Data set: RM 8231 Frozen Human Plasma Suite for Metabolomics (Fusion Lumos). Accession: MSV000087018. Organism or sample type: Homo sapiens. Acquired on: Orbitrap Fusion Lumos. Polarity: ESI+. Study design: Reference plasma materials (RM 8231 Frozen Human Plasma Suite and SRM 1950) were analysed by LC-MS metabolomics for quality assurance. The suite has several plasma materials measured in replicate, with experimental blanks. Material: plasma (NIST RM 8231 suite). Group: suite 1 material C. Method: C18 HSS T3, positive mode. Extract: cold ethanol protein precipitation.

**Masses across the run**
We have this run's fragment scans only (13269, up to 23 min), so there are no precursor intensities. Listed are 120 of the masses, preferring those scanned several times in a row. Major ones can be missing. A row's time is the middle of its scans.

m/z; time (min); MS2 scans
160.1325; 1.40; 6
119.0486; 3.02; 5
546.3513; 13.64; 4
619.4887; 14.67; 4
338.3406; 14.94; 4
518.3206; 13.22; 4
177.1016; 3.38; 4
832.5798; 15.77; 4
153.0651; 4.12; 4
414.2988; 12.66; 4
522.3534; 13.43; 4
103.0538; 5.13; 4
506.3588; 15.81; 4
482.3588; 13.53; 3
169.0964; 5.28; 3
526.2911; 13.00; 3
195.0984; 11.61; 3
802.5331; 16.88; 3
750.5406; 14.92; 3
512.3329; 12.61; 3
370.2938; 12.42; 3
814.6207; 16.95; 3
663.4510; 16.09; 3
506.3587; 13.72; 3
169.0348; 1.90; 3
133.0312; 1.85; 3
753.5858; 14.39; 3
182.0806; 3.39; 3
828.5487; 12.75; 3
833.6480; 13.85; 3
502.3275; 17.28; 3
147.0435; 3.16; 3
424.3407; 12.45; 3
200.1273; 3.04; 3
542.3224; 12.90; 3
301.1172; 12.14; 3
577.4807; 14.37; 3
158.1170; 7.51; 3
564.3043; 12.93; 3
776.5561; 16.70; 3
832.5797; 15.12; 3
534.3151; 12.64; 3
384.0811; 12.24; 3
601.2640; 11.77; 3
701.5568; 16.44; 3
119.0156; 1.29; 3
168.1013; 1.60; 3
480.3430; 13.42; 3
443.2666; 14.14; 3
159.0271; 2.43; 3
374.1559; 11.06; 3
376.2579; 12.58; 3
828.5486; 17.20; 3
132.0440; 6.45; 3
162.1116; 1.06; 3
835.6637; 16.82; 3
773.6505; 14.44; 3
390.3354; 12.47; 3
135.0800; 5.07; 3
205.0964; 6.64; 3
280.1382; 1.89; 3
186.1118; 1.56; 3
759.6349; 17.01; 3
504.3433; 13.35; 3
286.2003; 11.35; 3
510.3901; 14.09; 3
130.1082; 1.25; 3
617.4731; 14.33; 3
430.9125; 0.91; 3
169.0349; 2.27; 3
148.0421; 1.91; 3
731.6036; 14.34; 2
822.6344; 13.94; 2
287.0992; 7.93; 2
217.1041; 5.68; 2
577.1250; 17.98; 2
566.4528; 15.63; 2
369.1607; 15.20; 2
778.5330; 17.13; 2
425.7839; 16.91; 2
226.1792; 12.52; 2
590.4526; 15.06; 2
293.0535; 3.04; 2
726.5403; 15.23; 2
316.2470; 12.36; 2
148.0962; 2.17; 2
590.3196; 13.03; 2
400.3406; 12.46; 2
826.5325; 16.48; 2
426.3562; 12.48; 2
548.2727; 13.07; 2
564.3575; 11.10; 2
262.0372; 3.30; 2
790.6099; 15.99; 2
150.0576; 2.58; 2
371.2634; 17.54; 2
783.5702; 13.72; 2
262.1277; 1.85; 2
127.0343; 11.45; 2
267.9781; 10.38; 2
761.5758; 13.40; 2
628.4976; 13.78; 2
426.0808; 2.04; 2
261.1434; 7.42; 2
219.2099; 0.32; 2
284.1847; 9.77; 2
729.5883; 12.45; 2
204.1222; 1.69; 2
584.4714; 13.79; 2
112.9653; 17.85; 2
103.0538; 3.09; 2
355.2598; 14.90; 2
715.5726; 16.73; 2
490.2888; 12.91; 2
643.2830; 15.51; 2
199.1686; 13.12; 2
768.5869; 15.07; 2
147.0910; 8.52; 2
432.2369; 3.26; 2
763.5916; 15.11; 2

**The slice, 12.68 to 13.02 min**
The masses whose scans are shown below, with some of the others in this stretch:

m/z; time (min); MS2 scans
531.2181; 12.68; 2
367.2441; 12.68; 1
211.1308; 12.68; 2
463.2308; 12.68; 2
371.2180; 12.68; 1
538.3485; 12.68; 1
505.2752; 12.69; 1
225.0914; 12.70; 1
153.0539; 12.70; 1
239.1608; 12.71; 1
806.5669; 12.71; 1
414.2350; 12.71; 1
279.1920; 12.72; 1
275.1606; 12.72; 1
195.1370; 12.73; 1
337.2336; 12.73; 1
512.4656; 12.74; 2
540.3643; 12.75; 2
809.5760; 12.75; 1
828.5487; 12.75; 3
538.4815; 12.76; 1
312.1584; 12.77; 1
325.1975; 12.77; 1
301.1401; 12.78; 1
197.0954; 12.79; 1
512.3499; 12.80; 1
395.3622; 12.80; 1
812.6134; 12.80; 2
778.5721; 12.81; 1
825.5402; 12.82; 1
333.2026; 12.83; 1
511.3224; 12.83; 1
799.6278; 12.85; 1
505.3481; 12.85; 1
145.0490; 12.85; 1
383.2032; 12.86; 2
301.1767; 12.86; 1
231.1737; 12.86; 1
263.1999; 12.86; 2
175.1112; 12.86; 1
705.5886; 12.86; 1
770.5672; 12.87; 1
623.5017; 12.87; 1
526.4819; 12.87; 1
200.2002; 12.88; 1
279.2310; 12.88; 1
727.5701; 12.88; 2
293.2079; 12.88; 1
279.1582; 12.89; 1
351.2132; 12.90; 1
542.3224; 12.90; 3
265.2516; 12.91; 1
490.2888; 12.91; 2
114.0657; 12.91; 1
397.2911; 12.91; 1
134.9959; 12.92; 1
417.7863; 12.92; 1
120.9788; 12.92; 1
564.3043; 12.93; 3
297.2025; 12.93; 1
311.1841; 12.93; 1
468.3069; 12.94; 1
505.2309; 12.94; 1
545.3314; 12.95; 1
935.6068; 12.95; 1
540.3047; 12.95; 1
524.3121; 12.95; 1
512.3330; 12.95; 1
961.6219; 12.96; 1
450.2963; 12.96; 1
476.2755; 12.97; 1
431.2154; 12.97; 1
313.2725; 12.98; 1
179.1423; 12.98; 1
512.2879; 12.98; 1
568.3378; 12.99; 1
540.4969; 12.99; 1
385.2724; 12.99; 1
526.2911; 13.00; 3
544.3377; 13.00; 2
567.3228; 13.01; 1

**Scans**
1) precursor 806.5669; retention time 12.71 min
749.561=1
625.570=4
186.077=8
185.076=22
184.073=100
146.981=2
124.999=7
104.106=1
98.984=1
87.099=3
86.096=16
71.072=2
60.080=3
Lipid PC 38:6 (C46H80NO8P, [M+H]+); chains and positions are not fixed. (p = 0.96).
Assigned peaks:
  86.096 C5H12N+
  124.999 C2H6O4P+
  184.073 C5H15NO4P+

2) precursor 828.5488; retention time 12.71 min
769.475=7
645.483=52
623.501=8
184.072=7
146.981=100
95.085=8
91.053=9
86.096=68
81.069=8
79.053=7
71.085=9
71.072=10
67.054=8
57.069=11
Elutes with scan 1, and the two masses fit one molecule, C46H80NO8P, as [M+H]+ there and [M+Na]+ here. That would make the ion C46H80NNaO8P+.
Assigned peaks:
  57.069 C4H9+
  67.054 C5H7+
  71.085 C5H11+
  79.053 C6H7+
  81.069 C6H9+
  86.096 C5H12N+
  91.053 C7H7+
  95.085 C7H11+
  146.981 C2H5NaO4P+
  645.483 C43H65O4+
  769.475 C43H71NaO8P+

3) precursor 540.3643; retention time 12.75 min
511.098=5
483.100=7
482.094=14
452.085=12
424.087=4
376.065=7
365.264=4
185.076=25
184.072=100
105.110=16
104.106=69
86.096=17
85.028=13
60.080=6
A weak lead: LPC 18:0;O, C26H54NO8P, [M+H]+. (p = 0.81).
Assigned peaks:
  60.080 C3H10N+
  85.028 C4H5O2+
  86.096 C5H12N+
  104.106 C5H14NO+
  184.072 C5H15NO4P+

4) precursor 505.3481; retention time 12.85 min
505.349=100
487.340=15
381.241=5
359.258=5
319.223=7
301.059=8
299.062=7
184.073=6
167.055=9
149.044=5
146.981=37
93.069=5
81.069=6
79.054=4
Small ions: 167.055 C6H7N4O2+, 93.069 C7H9+, 81.069 C6H9+, 79.054 C6H7+. Formula: undetermined. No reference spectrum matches.

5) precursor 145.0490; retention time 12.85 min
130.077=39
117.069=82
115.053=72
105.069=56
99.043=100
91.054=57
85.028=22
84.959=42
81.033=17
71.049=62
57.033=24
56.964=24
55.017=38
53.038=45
Composition C6H9O4+; not identified further.

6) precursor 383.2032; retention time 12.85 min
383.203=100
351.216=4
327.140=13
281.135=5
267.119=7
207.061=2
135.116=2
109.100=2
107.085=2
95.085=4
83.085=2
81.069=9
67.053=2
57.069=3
Tentative composition C18H32NaO7+. A better scan would help confirm this. (p = 0.82).
Assigned peaks:
  57.069 C4H9+
  67.053 C5H7+
  81.069 C6H9+
  83.085 C6H11+
  95.085 C7H11+
  107.085 C8H11+
  109.100 C8H13+
  135.116 C10H15+
  207.061 C9H12NaO4+
  267.119 C12H20NaO5+
  281.135 C13H22NaO5+
  383.203 C18H32NaO7+ precursor

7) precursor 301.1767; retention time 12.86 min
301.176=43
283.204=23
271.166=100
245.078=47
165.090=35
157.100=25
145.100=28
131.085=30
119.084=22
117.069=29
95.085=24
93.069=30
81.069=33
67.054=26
Tentative composition C17H26NaO3+. Another ion of the same compound would help confirm this. (p = 0.54).
Assigned peaks:
  67.054 C5H7+
  81.069 C6H9+
  93.069 C7H9+
  95.085 C7H11+
  117.069 C9H9+
  119.084 C9H11+
  131.085 C10H11+
  145.100 C11H13+
  157.100 C12H13+
  165.090 C10H13O2+
  301.176 C17H26NaO3+ precursor

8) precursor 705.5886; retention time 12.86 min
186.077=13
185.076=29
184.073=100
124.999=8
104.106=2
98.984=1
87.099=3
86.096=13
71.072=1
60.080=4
sphingomyelin; SM 34:0;O2; C39H81N2O6P; [M+H]+. Sum composition; the individual chains are not resolved.
Assigned peaks:
  86.096 C5H12N+
  124.999 C2H6O4P+
  184.073 C5H15NO4P+

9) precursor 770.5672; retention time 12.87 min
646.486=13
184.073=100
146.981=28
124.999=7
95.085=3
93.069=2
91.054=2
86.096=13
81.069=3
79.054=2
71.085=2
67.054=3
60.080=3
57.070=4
Tentative composition C43H81NO8P+.
Assigned peaks:
  86.096 C5H12N+
  124.999 C2H6O4P+
  184.073 C5H15NO4P+

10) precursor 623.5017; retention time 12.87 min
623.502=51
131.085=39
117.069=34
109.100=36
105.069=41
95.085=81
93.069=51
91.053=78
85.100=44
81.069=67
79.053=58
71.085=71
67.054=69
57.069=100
Tentative composition C41H67O4+.
Assigned peaks:
  57.069 C4H9+
  67.054 C5H7+
  71.085 C5H11+
  79.053 C6H7+
  81.069 C6H9+
  85.100 C6H13+
  91.053 C7H7+
  93.069 C7H9+
  95.085 C7H11+
  105.069 C8H9+
  109.100 C8H13+
  117.069 C9H9+
  131.085 C10H11+
  623.502 C41H67O4+ precursor

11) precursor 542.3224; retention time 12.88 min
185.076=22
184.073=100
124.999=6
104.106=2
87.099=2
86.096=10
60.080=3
Fragments are those of a lysophosphatidylcholine. Mass fits LPC 20:5, C28H48NO7P, as [M+H]+.
Assigned peaks:
  86.096 C5H12N+
  124.999 C2H6O4P+
  184.073 C5H15NO4P+

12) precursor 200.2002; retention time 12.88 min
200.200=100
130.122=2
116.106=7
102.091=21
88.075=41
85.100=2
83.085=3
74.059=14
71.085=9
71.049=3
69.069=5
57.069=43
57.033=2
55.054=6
Likely Dodecanamide, CCCCCCCCCCCC(N)=O or a close isomer (C12H25NO, [M+H]+). (p = 0.76). Likely class: Fatty Acyls.
Assigned peaks:
  55.054 C4H7+
  57.033 C3H5O+
  57.069 C4H9+
  69.069 C5H9+
  71.049 C4H7O+
  71.085 C5H11+
  74.059 C3H8NO+
  83.085 C6H11+
  85.100 C6H13+
  88.075 C4H10NO+
  102.091 C5H12NO+
  116.106 C6H14NO+
  130.122 C7H16NO+
  200.200 C12H26NO+ precursor

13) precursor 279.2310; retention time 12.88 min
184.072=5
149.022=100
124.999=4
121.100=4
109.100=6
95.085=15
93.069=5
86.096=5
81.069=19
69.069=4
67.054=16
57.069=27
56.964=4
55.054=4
Composition C18H31O2+; not identified further. Much of the strong signal is not assigned to this ion.

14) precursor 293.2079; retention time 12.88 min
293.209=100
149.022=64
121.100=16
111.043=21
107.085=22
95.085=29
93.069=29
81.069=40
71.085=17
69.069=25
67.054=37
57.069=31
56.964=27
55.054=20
Small ions: 95.085 C7H11+, 93.069 C7H9+, 81.069 C6H9+, 71.085 C5H11+, 69.069 C5H9+, 67.054 C5H7+, 57.069 C4H9+, 55.054 C4H7+. Formula candidates: C16H30NaO3+, score 0.15. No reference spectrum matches. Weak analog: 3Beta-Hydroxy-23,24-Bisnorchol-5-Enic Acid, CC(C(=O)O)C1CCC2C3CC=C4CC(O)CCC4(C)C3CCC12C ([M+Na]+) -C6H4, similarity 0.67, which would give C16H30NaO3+.

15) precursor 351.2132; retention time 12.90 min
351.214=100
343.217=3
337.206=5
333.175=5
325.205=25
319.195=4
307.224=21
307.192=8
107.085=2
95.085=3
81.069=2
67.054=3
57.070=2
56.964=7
Small ions: 107.085 C8H11+, 95.085 C7H11+, 81.069 C6H9+, 67.054 C5H7+, 57.070 C4H9+. Formula: undetermined. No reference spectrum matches.

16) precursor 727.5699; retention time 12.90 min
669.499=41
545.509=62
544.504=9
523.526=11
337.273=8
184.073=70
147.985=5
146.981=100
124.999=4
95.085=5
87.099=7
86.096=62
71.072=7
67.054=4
Elutes with scan 8, and the two masses fit one molecule, C39H81N2O6P, as [M+H]+ there and [M+Na]+ here. So this ion is probably C39H81N2NaO6P+.
Assigned peaks:
  67.054 C5H7+
  86.096 C5H12N+
  95.085 C7H11+
  146.981 C2H5NaO4P+
  544.504 C36H66NO2+

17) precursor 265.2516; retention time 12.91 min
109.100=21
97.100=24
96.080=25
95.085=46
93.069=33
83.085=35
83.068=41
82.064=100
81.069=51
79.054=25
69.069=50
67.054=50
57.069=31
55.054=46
Composition C18H33O+; not identified further. (p = 1.00).
Assigned peaks:
  55.054 C4H7+
  57.069 C4H9+
  67.054 C5H7+
  69.069 C5H9+
  79.054 C6H7+
  81.069 C6H9+
  83.085 C6H11+
  93.069 C7H9+
  95.085 C7H11+
  97.100 C7H13+
  109.100 C8H13+

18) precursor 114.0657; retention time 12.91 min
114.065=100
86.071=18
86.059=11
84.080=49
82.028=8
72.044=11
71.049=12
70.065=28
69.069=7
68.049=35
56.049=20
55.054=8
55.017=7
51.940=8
Likely formula C4H7N3O ([M+H]+, ion C4H8N3O+).

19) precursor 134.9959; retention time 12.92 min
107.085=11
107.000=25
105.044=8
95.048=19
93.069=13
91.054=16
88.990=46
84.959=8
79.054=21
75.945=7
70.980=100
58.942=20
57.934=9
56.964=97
Likely calcium adduct ion: CaC2H7O4+. (p = 0.93)

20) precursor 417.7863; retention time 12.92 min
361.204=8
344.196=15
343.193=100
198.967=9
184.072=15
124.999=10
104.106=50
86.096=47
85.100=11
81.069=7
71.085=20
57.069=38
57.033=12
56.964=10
Small ions: 104.106 C5H14NO+, 86.096 C5H12N+, 85.100 C6H13+, 81.069 C6H9+, 71.085 C5H11+, 57.069 C4H9+, 57.033 C3H5O+. Commonly read as 104.106 (choline), though other structures fit. Formula: undetermined. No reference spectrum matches.

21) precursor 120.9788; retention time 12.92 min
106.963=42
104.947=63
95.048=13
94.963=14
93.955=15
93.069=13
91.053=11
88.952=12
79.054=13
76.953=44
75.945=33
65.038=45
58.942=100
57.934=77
Likely inorganic or metal-containing ion. (p = 0.80)

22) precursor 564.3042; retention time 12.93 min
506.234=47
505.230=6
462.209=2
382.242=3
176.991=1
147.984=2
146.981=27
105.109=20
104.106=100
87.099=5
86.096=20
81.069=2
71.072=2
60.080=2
Comes out with scan 11, and together they fit one molecule, C28H48NO7P, as [M+H]+ there and [M+Na]+ here. A weak lead: LPC 20:5, C28H48NO7P, [M+Na]+. (p = 0.59).
Assigned peaks:
  86.096 C5H12N+
  104.106 C5H14NO+
  146.981 C2H5NaO4P+
  505.230 C25H39NaO7P+

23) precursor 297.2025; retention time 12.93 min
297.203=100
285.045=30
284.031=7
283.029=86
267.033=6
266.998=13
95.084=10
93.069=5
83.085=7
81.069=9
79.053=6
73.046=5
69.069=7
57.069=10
Likely formula C15H30O4 ([M+Na]+, ion C15H30NaO4+).

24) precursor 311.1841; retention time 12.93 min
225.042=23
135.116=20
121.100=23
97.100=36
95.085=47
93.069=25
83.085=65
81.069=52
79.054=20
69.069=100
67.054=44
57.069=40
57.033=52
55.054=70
Tentative composition C17H27O5+. (p = 0.89).
Assigned peaks:
  55.054 C4H7+
  57.033 C3H5O+
  57.069 C4H9+
  67.054 C5H7+
  69.069 C5H9+
  79.054 C6H7+
  81.069 C6H9+
  83.085 C6H11+
  93.069 C7H9+
  95.085 C7H11+
  97.100 C7H13+
  121.100 C9H13+
  135.116 C10H15+

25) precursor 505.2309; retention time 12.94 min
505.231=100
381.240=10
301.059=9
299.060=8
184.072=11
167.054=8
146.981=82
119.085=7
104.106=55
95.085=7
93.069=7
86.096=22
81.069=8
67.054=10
Small ions: 119.085 C9H11+, 104.106 C5H14NO+, 95.085 C7H11+, 93.069 C7H9+, 86.096 C5H12N+, 81.069 C6H9+, 67.054 C5H7+. Commonly read as 104.106 (choline), though other structures fit. Formula: undetermined. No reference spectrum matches.

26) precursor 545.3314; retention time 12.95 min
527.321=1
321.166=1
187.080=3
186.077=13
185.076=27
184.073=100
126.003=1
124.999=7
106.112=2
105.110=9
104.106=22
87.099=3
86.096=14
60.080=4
Small ions: 104.106 C5H14NO+, 86.096 C5H12N+. Commonly read as 104.106 (choline), though other structures fit. Formula candidates: C29H45N4O6+, score 0.45. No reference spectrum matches.

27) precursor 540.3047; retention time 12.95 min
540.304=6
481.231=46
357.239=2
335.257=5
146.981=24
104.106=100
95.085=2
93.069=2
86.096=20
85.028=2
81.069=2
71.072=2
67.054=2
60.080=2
Likely formula C26H48NO7P ([M+Na]+, ion C26H48NNaO7P+). (p = 0.98). Likely class: Glycerophospholipids.
Assigned peaks:
  86.096 C5H12N+
  104.106 C5H14NO+
  146.981 C2H5NaO4P+
  540.304 C26H48NNaO7P+ precursor

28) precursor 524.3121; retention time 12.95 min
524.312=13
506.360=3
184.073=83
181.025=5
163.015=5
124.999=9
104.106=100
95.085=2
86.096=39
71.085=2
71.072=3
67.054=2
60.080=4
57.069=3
Comes out with scan 11, and together they fit one molecule, C28H48NO7P, as [M+H]+ there and [M+H-H2O]+ here. That would make the ion C28H47NO6P+.
Assigned peaks:
  60.080 C3H10N+
  86.096 C5H12N+
  104.106 C5H14NO+
  124.999 C2H6O4P+
  163.015 C5H8O4P+
  181.025 C5H10O5P+
  184.073 C5H15NO4P+
  524.312 C28H47NO6P+ precursor

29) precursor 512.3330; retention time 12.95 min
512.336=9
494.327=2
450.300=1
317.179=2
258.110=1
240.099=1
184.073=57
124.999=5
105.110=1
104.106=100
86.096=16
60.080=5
A weak lead: LPC 16:0;O, C24H50NO8P, [M+H]+. (p = 0.99).
Assigned peaks:
  60.080 C3H10N+
  86.096 C5H12N+
  104.106 C5H14NO+
  124.999 C2H6O4P+
  184.073 C5H15NO4P+
  512.336 C24H51NO8P+ precursor

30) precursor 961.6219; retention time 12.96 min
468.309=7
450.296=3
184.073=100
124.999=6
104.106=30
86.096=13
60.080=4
Small ions: 104.106 C5H14NO+, 86.096 C5H12N+. Commonly read as 104.106 (choline), though other structures fit. Formula: undetermined. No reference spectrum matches.

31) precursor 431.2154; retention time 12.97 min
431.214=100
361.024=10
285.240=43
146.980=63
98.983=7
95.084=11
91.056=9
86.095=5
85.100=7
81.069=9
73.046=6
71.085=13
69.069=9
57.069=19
Small ions: 95.084 C7H11+, 86.095 C5H12N+, 85.100 C6H13+, 81.069 C6H9+, 71.085 C5H11+, 69.069 C5H9+, 57.069 C4H9+. Formula candidates: C19H37NaO7P+, score 0.33. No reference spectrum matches.

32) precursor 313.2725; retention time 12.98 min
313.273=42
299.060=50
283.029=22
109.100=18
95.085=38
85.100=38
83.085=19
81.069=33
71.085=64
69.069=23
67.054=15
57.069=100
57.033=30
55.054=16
A weak lead: MG 16:0, C19H38O4, [M+H-H2O]+. (p = 0.62).
Assigned peaks:
  55.054 C4H7+
  57.033 C3H5O+
  57.069 C4H9+
  67.054 C5H7+
  69.069 C5H9+
  71.085 C5H11+
  81.069 C6H9+
  83.085 C6H11+
  85.100 C6H13+
  95.085 C7H11+
  109.100 C8H13+
  313.273 C19H37O3+ precursor

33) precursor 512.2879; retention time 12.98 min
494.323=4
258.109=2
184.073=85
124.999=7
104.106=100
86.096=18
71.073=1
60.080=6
Small ions: 104.106 C5H14NO+, 86.096 C5H12N+, 60.080 C3H10N+. Commonly read as 104.106 (choline), though other structures fit. Formula: undetermined. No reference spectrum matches.

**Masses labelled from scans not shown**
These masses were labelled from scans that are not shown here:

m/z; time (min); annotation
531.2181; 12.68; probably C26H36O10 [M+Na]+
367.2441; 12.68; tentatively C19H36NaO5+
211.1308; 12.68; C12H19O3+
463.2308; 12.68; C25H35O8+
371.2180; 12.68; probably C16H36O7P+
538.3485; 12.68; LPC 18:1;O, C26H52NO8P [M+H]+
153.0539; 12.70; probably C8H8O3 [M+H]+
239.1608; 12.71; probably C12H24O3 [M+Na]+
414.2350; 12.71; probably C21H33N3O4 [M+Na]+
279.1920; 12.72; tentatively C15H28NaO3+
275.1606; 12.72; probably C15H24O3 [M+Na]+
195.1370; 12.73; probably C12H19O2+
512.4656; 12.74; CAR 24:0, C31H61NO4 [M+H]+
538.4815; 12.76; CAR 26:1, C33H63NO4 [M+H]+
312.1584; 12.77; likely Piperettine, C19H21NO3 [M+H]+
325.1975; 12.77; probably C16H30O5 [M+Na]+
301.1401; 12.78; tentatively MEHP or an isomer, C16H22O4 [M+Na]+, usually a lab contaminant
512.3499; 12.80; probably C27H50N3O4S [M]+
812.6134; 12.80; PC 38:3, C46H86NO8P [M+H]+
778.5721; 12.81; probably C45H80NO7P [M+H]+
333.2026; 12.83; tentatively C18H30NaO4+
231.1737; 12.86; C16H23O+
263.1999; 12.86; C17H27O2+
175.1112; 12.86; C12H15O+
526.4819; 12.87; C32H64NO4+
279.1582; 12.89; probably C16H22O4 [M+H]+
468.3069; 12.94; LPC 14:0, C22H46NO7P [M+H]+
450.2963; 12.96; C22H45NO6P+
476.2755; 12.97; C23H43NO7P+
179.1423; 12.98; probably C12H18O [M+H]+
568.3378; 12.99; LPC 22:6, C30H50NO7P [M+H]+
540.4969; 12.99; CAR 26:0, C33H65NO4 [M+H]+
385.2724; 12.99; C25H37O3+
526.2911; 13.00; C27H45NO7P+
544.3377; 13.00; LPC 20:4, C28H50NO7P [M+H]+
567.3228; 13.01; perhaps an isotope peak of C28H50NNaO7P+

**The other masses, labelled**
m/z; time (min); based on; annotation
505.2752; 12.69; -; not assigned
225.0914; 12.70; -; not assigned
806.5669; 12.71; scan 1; PC 38:6, C46H80NO8P [M+H]+
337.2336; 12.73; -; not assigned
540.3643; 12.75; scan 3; tentatively LPC 18:0;O, C26H54NO8P [M+H]+
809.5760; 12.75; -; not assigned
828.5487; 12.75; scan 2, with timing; probably [M+Na]+ of the molecule that gives 806.5669 (PC 38:6)
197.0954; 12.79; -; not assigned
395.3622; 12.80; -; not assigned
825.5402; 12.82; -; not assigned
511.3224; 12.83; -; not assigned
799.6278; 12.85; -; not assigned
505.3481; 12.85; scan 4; not assigned
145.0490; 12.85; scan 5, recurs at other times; probably C6H9O4+ (perhaps background, or a peak's tail)
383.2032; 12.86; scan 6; tentatively C18H32NaO7+
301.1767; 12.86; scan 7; tentatively C17H26NaO3+
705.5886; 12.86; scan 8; SM 34:0;O2, C39H81N2O6P [M+H]+
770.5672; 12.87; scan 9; tentatively C43H81NO8P+
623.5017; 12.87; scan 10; tentatively C41H67O4+
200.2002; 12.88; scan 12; likely Dodecanamide or an isomer, C12H25NO [M+H]+, usually a lab contaminant
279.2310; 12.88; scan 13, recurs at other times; probably C18H31O2+ (the spectrum may be mixed) (perhaps background, or a peak's tail)
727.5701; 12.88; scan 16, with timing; probably [M+Na]+ of the molecule that gives 705.5886 (SM 34:0;O2)
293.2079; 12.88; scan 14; not assigned
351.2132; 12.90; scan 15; not assigned
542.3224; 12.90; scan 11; LPC 20:5, C28H48NO7P [M+H]+
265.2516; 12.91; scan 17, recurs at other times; C18H33O+ (perhaps background, or a peak's tail)
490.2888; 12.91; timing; probably [M+Na]+ of the molecule that gives 468.3069 (LPC 14:0)
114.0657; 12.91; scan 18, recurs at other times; probably C4H7N3O [M+H]+ (perhaps background, or a peak's tail)
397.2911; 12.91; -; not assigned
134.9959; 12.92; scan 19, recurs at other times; probably a calcium adduct ion (perhaps background, or a peak's tail)
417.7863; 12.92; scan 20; not assigned
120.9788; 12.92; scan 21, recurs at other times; probably an inorganic or metal-containing ion (perhaps background, or a peak's tail)
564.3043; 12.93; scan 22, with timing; probably [M+Na]+ of the molecule that gives 542.3224 (LPC 20:5)
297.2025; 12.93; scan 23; probably C15H30O4 [M+Na]+
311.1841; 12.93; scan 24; tentatively C17H27O5+
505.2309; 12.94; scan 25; not assigned
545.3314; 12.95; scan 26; not assigned
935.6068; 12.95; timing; probably [2M+H]+ of the molecule that gives 468.3069 (LPC 14:0)
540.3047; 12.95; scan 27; probably C26H48NO7P [M+Na]+
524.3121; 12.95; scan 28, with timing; probably [M+H-H2O]+ of the molecule that gives 542.3224 (LPC 20:5)
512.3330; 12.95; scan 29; tentatively LPC 16:0;O, C24H50NO8P [M+H]+
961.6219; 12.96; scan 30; not assigned
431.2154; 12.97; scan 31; not assigned
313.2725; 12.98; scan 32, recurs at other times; tentatively MG 16:0, C19H38O4 [M+H-H2O]+ (perhaps background, or a peak's tail)
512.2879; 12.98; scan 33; not assigned

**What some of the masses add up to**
- At 12.71 min, 2 masses probably come from one molecule, PC 38:6 (C46H80NO8P): 806.5669 [M+H]+ and 828.5487 [M+Na]+.
- At 12.86 min, 2 masses probably come from one molecule, SM 34:0;O2 (C39H81N2O6P): 705.5886 [M+H]+ and 727.5701 [M+Na]+.
- At 12.90 min, 3 masses probably come from one molecule, LPC 20:5 (C28H48NO7P): 542.3224 [M+H]+, 564.3043 [M+Na]+ and 524.3121 [M+H-H2O]+.
- At 12.94 min, 3 masses probably come from one molecule, LPC 14:0 (C22H46NO7P): 468.3069 [M+H]+, 490.2888 [M+Na]+ and 935.6068 [2M+H]+.